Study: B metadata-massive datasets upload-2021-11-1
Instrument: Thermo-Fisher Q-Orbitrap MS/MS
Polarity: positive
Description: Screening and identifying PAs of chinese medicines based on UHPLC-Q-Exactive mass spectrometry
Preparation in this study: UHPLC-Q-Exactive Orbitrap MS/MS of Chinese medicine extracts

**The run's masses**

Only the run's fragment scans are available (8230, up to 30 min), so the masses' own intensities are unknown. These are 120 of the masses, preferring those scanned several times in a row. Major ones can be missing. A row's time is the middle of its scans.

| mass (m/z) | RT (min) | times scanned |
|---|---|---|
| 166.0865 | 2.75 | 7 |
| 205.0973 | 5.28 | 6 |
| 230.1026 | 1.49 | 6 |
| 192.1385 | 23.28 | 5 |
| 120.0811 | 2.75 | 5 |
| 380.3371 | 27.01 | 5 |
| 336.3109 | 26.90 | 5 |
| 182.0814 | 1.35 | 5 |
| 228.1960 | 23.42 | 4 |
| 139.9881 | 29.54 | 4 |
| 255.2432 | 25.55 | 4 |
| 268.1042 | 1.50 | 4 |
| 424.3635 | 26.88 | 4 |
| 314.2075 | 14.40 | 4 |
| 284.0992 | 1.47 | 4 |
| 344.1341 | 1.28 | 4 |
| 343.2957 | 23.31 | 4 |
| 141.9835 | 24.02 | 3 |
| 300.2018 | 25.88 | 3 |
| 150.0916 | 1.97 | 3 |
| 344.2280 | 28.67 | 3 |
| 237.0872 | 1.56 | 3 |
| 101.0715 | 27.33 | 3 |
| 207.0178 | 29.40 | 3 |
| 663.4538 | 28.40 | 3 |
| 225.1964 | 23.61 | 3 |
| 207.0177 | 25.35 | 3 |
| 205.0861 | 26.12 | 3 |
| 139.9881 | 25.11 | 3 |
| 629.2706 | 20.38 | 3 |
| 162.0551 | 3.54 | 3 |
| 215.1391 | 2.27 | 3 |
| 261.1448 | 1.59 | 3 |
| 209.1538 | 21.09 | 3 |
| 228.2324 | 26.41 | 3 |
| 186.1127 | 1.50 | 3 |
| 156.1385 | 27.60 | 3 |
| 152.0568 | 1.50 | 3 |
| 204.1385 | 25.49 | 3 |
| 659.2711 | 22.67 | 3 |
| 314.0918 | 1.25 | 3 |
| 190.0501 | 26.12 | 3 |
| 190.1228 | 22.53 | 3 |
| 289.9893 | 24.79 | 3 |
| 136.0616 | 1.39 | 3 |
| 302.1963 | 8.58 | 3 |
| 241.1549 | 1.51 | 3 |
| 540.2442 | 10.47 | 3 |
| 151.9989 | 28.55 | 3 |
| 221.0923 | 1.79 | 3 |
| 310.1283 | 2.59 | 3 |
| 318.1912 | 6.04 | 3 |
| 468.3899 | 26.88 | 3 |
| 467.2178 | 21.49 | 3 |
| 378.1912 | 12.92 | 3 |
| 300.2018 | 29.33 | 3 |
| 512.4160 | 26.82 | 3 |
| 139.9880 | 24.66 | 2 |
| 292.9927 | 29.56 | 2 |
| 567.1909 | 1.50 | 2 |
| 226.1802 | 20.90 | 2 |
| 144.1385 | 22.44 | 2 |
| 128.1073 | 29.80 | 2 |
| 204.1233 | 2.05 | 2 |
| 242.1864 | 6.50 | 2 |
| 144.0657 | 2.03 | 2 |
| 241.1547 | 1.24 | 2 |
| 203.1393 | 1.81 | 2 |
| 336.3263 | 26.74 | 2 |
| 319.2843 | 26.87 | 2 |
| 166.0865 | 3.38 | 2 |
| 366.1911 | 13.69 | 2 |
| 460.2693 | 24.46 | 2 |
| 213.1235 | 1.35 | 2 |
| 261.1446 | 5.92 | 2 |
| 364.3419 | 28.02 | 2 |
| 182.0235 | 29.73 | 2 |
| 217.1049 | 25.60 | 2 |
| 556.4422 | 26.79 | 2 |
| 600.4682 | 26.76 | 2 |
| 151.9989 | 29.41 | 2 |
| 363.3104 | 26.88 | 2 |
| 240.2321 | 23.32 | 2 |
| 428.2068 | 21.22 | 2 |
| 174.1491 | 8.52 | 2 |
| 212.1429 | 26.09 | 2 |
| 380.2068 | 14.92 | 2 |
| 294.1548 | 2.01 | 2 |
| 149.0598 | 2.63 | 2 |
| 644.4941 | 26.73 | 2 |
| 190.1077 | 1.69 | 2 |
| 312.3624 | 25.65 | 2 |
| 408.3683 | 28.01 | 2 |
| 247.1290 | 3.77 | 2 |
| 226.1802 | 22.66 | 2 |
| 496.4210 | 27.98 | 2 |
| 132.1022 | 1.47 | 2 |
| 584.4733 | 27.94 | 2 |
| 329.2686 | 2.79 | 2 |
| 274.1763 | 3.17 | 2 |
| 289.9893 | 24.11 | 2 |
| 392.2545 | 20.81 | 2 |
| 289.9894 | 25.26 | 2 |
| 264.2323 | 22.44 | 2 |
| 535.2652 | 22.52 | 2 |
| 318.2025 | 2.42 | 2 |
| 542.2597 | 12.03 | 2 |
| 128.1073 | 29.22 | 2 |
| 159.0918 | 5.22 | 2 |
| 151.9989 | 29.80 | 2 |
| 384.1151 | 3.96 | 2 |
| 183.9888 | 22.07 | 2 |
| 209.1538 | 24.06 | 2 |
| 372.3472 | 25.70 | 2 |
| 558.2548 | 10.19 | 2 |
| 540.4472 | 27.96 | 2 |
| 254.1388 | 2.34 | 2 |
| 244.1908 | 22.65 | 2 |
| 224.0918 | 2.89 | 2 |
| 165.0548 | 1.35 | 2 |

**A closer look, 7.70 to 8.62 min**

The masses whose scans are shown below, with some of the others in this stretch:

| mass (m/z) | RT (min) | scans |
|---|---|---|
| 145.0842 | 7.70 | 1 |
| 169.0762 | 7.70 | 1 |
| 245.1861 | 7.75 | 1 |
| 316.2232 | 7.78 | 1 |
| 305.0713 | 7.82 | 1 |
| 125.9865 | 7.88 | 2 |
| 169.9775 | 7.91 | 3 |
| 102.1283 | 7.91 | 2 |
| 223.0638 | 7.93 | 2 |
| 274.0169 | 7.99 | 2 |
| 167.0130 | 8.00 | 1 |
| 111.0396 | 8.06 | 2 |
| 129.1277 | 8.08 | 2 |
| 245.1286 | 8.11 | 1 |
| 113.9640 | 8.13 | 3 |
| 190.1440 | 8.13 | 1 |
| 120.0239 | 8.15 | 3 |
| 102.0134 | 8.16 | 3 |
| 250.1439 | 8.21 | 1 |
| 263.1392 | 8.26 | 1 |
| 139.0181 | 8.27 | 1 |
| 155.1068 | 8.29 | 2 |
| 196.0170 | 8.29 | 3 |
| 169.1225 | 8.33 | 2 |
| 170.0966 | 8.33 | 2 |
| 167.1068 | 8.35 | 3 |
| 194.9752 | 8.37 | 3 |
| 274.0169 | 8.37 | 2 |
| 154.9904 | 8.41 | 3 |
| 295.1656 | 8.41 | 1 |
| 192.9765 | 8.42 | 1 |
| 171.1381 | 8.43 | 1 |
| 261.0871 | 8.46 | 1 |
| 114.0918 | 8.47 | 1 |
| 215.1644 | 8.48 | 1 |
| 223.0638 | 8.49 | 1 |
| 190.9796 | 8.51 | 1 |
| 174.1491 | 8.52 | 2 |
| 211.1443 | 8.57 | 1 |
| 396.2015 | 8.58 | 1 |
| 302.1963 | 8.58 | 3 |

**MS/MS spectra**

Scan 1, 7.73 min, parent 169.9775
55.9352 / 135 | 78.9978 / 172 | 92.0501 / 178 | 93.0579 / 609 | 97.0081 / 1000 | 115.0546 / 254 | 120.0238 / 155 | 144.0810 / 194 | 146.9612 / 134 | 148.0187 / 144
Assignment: No annotation.

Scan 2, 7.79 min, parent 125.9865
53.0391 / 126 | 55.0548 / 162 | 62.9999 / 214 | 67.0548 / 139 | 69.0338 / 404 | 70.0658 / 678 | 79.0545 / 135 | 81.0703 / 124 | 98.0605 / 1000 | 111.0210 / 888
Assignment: No confident match or formula.

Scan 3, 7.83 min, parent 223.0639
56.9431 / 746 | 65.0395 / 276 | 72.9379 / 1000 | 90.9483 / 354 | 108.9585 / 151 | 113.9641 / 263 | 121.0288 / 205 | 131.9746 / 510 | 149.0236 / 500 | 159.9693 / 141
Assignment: Reads as iron adduct ion (FeC8H15N4+).

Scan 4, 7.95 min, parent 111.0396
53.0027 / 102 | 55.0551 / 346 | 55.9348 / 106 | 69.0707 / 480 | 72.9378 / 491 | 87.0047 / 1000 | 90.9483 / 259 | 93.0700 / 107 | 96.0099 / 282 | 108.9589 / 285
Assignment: Not annotated.

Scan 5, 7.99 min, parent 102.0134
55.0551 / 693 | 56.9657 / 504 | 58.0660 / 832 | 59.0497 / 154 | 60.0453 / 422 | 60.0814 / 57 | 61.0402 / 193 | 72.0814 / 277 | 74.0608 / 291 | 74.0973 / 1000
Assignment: Not annotated.

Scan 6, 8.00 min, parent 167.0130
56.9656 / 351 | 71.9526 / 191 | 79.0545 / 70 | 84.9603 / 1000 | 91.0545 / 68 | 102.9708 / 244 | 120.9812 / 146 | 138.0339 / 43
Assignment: Reads as calcium adduct ion (CaC5H7N2O2+).

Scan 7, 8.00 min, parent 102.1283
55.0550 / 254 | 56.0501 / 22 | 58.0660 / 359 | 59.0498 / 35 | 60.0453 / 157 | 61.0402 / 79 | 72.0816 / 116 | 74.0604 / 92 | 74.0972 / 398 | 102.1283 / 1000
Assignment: Precursor loses C2H4 to 74.0972.

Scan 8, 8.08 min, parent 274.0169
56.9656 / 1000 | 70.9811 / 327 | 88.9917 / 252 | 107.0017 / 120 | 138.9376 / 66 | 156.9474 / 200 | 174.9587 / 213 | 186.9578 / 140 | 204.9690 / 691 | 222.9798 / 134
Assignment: Likely inorganic or metal-containing ion.

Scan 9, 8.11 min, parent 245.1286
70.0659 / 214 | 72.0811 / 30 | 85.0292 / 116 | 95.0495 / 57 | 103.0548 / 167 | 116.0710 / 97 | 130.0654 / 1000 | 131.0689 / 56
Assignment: Ion C14H17N2O2+, likely [M+H]+ of C14H16N2O2; structure open.
Fragment ions:
- 70.0659 C4H8N+
- 85.0292 C4H5O2+
- 95.0495 C6H7O+
- 103.0548 C8H7+
- 116.0710 C5H10NO2+
- 130.0654 C9H8N+
Possible structures for C14H16N2O2 [M+H]+ (probability):
- 4-[1H-indol-3-ylmethyl(methyl)amino]but-2-enoic acid, CN(CC=CC(=O)O)Cc1c[nH]c2ccccc12 0.09
- 1-(1H-indol-3-ylmethyl)pyrrolidine-2-carboxylic acid, O=C(O)C1CCCN1Cc1c[nH]c2ccccc12 0.05
- none of these 0.86

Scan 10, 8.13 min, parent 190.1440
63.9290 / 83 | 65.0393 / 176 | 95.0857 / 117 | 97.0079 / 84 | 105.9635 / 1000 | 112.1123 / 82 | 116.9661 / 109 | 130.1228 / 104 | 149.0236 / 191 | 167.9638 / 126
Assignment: Ion formula probably C9H20NO3+. Much of the strong signal is not assigned to this ion.

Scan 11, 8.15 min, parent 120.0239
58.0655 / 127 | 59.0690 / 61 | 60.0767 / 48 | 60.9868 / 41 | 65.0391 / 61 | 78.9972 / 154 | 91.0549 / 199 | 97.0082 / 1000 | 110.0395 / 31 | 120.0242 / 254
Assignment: No annotation.

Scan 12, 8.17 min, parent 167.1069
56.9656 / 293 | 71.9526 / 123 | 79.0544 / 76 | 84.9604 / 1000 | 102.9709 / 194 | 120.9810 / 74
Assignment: Ion formula probably C10H15O2+. This spectrum alone may not be enough to confirm it. Much of the strong signal is not assigned to this ion.

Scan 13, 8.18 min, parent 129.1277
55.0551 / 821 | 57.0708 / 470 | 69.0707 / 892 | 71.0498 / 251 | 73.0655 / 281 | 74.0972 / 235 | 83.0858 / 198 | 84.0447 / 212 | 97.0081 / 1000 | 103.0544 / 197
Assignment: Precursor loses C2H6O to 83.0858, C4H8 to 73.0655. By mass alone: 83.0858 C6H11+, 71.0498 C4H7O+.

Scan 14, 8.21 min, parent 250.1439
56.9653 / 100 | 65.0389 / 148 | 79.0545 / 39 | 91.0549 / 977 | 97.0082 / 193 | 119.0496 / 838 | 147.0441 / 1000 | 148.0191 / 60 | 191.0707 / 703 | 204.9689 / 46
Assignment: The ion is C14H20NO3+.
Fragment ions:
- 65.0389 C5H5+
- 91.0549 C7H7+
- 119.0496 C8H7O+
- 147.0441 C9H7O2+
- 191.0707 C11H11O3+ (loss of C3H9N)

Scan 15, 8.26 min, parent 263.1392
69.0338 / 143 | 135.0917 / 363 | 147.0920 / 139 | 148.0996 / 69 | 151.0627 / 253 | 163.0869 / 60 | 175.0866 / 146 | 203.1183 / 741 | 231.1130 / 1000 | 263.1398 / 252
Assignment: Ion C14H19N2O3+, likely [M+H]+ of C14H18N2O3; structure open.
Fragment ions:
- 69.0338 C4H5O+
- 135.0917 C8H11N2+
- 147.0920 C9H11N2+
- 151.0627 C8H9NO2+•
- 163.0869 C9H11N2O+
- 175.0866 C10H11N2O+ (loss of C4H8O2)
- 203.1183 C12H15N2O+ (loss of C2H4O2)
- 231.1130 C13H15N2O2+ (loss of CH4O)
- 263.1398 C14H19N2O3+ (precursor)

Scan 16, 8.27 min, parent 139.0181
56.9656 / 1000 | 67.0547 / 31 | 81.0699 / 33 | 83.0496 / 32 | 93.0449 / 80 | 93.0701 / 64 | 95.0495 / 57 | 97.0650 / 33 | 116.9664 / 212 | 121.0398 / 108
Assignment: By mass alone: 93.0449 C5H5N2+.

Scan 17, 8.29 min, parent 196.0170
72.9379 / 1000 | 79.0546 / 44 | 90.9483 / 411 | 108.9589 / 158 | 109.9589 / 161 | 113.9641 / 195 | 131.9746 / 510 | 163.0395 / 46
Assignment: Likely inorganic or metal-containing ion.

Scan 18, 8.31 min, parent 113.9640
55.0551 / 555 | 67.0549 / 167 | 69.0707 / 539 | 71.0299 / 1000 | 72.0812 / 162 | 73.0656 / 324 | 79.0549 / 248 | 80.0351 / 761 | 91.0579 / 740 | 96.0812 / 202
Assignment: No annotation.

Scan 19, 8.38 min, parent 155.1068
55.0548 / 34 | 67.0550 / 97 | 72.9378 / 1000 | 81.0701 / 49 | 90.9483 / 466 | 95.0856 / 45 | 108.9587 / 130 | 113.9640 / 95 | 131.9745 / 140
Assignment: Ion C9H15O2+, likely [M+H]+ of C9H14O2; structure open. Much of the strong signal is not assigned to this ion.

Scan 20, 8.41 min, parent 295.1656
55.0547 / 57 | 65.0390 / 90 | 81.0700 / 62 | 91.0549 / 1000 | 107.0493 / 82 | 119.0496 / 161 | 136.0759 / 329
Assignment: [M+H]+ of C15H22N2O4; probably H-Tyr-Leu-OH, CC(C)CC(NC(=O)C(N)Cc1ccc(O)cc1)C(=O)O or a near isomer.
Fragment ions:
- 55.0547 C4H7+
- 65.0390 C5H5+
- 81.0700 C6H9+
- 91.0549 C7H7+
- 107.0493 C7H7O+
- 119.0496 C8H7O+
- 136.0759 C8H10NO+
Possible structures for C15H22N2O4 [M+H]+ (probability):
- H-Tyr-Leu-OH, CC(C)CC(NC(=O)C(N)Cc1ccc(O)cc1)C(=O)O 0.18
- none of these 0.82

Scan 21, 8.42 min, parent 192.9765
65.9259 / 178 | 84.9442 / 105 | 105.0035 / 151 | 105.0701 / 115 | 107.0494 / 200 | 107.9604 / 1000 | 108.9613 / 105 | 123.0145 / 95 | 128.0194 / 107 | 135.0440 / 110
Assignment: Unassigned.

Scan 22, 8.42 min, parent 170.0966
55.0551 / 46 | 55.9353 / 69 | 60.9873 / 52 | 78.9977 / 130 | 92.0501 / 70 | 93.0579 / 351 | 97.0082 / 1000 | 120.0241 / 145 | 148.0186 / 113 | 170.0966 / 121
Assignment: The ion is C12H12N+.

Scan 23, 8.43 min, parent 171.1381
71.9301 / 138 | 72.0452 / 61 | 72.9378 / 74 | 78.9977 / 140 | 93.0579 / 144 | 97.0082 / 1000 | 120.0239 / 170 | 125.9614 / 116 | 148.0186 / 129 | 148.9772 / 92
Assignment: Ion C10H19O2+, likely [M+H]+ of C10H18O2; structure open. Much of the strong signal is not assigned to this ion.

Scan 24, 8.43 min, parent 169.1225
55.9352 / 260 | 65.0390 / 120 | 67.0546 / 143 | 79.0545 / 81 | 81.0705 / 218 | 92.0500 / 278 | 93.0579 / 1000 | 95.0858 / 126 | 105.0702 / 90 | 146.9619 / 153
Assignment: Ion C10H17O2+, likely [M+H]+ of C10H16O2; structure open. Much of the strong signal is not assigned to this ion.

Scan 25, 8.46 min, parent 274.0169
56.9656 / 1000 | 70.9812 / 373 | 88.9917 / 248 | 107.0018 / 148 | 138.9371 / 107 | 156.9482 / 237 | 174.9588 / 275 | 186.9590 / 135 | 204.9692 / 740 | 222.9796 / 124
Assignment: Likely inorganic or metal-containing ion.

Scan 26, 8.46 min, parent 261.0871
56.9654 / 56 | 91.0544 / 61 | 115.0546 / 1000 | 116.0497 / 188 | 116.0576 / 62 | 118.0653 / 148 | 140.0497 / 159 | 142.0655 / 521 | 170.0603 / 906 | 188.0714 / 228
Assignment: Ion C13H13N2O4+, likely [M+H]+ of C13H12N2O4; structure open.
Fragment ions:
- 91.0544 C7H7+
- 115.0546 C9H7+
- 116.0497 C8H6N+
- 118.0653 C8H8N+
- 140.0497 C10H6N+
- 142.0655 C10H8N+
- 170.0603 C11H8NO+ (loss of C2H5NO3)
- 188.0714 C11H10NO2+ (loss of C2H3NO2)
Possible structures for C13H12N2O4 [M+H]+ (probability):
- O=C(O)C1Cc2c([nH]c3ccccc23)C(C(=O)O)N1 0.51
- none of these 0.49

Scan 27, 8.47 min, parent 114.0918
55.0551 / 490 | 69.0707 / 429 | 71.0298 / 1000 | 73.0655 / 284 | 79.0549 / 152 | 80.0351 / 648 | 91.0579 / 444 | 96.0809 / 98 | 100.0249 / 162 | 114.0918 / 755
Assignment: The ion is C6H12NO+.

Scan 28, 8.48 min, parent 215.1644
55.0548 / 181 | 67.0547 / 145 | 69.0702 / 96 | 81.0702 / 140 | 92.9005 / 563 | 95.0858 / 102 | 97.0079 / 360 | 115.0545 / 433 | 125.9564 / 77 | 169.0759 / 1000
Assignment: The ion is C12H23O3+. This scan alone may not settle the call. Much of the strong signal is not assigned to this ion.

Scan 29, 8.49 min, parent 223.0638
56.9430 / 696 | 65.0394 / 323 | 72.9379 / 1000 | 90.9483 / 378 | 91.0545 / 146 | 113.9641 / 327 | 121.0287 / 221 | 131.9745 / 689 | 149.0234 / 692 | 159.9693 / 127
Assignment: Reads as iron adduct ion (FeC8H15N4+).

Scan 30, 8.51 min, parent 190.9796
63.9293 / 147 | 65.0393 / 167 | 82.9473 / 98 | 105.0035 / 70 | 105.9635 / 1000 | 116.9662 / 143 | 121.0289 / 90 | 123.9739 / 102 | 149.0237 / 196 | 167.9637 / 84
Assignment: Reads as calcium adduct ion (CaC3H7N2O3S+).

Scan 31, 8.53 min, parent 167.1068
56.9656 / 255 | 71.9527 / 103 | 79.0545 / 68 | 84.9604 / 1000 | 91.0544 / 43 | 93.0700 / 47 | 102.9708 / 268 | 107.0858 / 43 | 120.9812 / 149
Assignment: Ion formula probably C10H15O2+. This spectrum alone may not be enough to confirm it. Much of the strong signal is not assigned to this ion.

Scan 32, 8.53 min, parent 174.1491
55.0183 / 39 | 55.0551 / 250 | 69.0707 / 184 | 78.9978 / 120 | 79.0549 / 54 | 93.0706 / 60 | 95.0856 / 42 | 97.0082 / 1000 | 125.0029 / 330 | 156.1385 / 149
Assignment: The ion is C9H20NO2+. Much of the strong signal is not assigned to this ion.

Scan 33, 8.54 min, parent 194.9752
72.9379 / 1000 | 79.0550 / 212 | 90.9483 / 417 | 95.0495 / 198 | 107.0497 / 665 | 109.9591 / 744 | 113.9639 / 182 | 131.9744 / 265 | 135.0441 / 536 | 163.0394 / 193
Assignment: Not annotated.

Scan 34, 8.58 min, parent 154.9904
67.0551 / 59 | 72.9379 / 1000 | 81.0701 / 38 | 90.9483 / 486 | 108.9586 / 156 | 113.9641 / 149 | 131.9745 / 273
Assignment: Likely inorganic or metal-containing ion.

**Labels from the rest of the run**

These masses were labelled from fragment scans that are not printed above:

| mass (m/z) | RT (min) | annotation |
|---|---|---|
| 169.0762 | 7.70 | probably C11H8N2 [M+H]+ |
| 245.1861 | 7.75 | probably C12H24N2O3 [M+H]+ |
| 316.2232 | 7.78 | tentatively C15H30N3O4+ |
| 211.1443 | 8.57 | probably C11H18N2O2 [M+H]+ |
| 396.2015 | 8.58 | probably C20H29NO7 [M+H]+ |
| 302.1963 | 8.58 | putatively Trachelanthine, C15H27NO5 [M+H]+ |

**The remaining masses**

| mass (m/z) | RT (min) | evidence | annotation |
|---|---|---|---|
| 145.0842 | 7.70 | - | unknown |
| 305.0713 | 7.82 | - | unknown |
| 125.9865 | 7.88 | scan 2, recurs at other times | unknown (perhaps background, or a peak's tail) |
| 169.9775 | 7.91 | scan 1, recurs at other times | unknown (perhaps background, or a peak's tail) |
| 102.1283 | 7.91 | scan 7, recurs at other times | unknown (perhaps background, or a peak's tail) |
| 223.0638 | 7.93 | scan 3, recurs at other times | probably an iron adduct ion (perhaps background, or a peak's tail) |
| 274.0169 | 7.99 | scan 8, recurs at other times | probably an inorganic or metal-containing ion (perhaps background, or a peak's tail) |
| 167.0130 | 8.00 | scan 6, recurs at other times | probably a calcium adduct ion (perhaps background, or a peak's tail) |
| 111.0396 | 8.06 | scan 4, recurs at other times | unknown (perhaps background, or a peak's tail) |
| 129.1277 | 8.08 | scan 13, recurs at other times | unknown (perhaps background, or a peak's tail) |
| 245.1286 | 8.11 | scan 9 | probably C14H16N2O2 [M+H]+ |
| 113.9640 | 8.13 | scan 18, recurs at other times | unknown (perhaps background, or a peak's tail) |
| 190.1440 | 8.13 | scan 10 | tentatively C9H20NO3+ (the spectrum may be mixed) |
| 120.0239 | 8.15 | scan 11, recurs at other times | unknown (perhaps background, or a peak's tail) |
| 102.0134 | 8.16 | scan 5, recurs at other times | unknown (perhaps background, or a peak's tail) |
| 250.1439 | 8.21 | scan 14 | C14H20NO3+ |
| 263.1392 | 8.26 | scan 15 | probably C14H18N2O3 [M+H]+ |
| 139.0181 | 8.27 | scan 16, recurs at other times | unknown (perhaps background, or a peak's tail) |
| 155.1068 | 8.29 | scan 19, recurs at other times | probably C9H14O2 [M+H]+ (the spectrum may be mixed) (perhaps background, or a peak's tail) |
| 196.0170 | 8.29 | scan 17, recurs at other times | probably an inorganic or metal-containing ion (perhaps background, or a peak's tail) |
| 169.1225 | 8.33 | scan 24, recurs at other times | probably C10H16O2 [M+H]+ (the spectrum may be mixed) (perhaps background, or a peak's tail) |
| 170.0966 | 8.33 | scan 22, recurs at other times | probably C12H12N+ (perhaps background, or a peak's tail) |
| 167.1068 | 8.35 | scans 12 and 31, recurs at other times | tentatively C10H15O2+ (the spectrum may be mixed) (perhaps background, or a peak's tail) |
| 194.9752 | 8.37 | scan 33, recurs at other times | unknown (perhaps background, or a peak's tail) |
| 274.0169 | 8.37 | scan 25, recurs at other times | probably an inorganic or metal-containing ion (perhaps background, or a peak's tail) |
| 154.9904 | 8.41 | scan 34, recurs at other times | probably an inorganic or metal-containing ion (perhaps background, or a peak's tail) |
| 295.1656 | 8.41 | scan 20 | likely H-Tyr-Leu-OH or an isomer, C15H22N2O4 [M+H]+ |
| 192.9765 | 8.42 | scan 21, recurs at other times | unknown (perhaps background, or a peak's tail) |
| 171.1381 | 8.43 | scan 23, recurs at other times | probably C10H18O2 [M+H]+ (the spectrum may be mixed) (perhaps background, or a peak's tail) |
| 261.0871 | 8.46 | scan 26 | probably C13H12N2O4 [M+H]+ |
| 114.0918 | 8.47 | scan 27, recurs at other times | probably C6H12NO+ (perhaps background, or a peak's tail) |
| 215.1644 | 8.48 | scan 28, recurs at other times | probably C12H23O3+ (the spectrum may be mixed) (perhaps background, or a peak's tail) |
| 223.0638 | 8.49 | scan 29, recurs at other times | probably an iron adduct ion (perhaps background, or a peak's tail) |
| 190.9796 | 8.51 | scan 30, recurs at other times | probably a calcium adduct ion (perhaps background, or a peak's tail) |
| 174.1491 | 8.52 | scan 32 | probably C9H20NO2+ (the spectrum may be mixed) |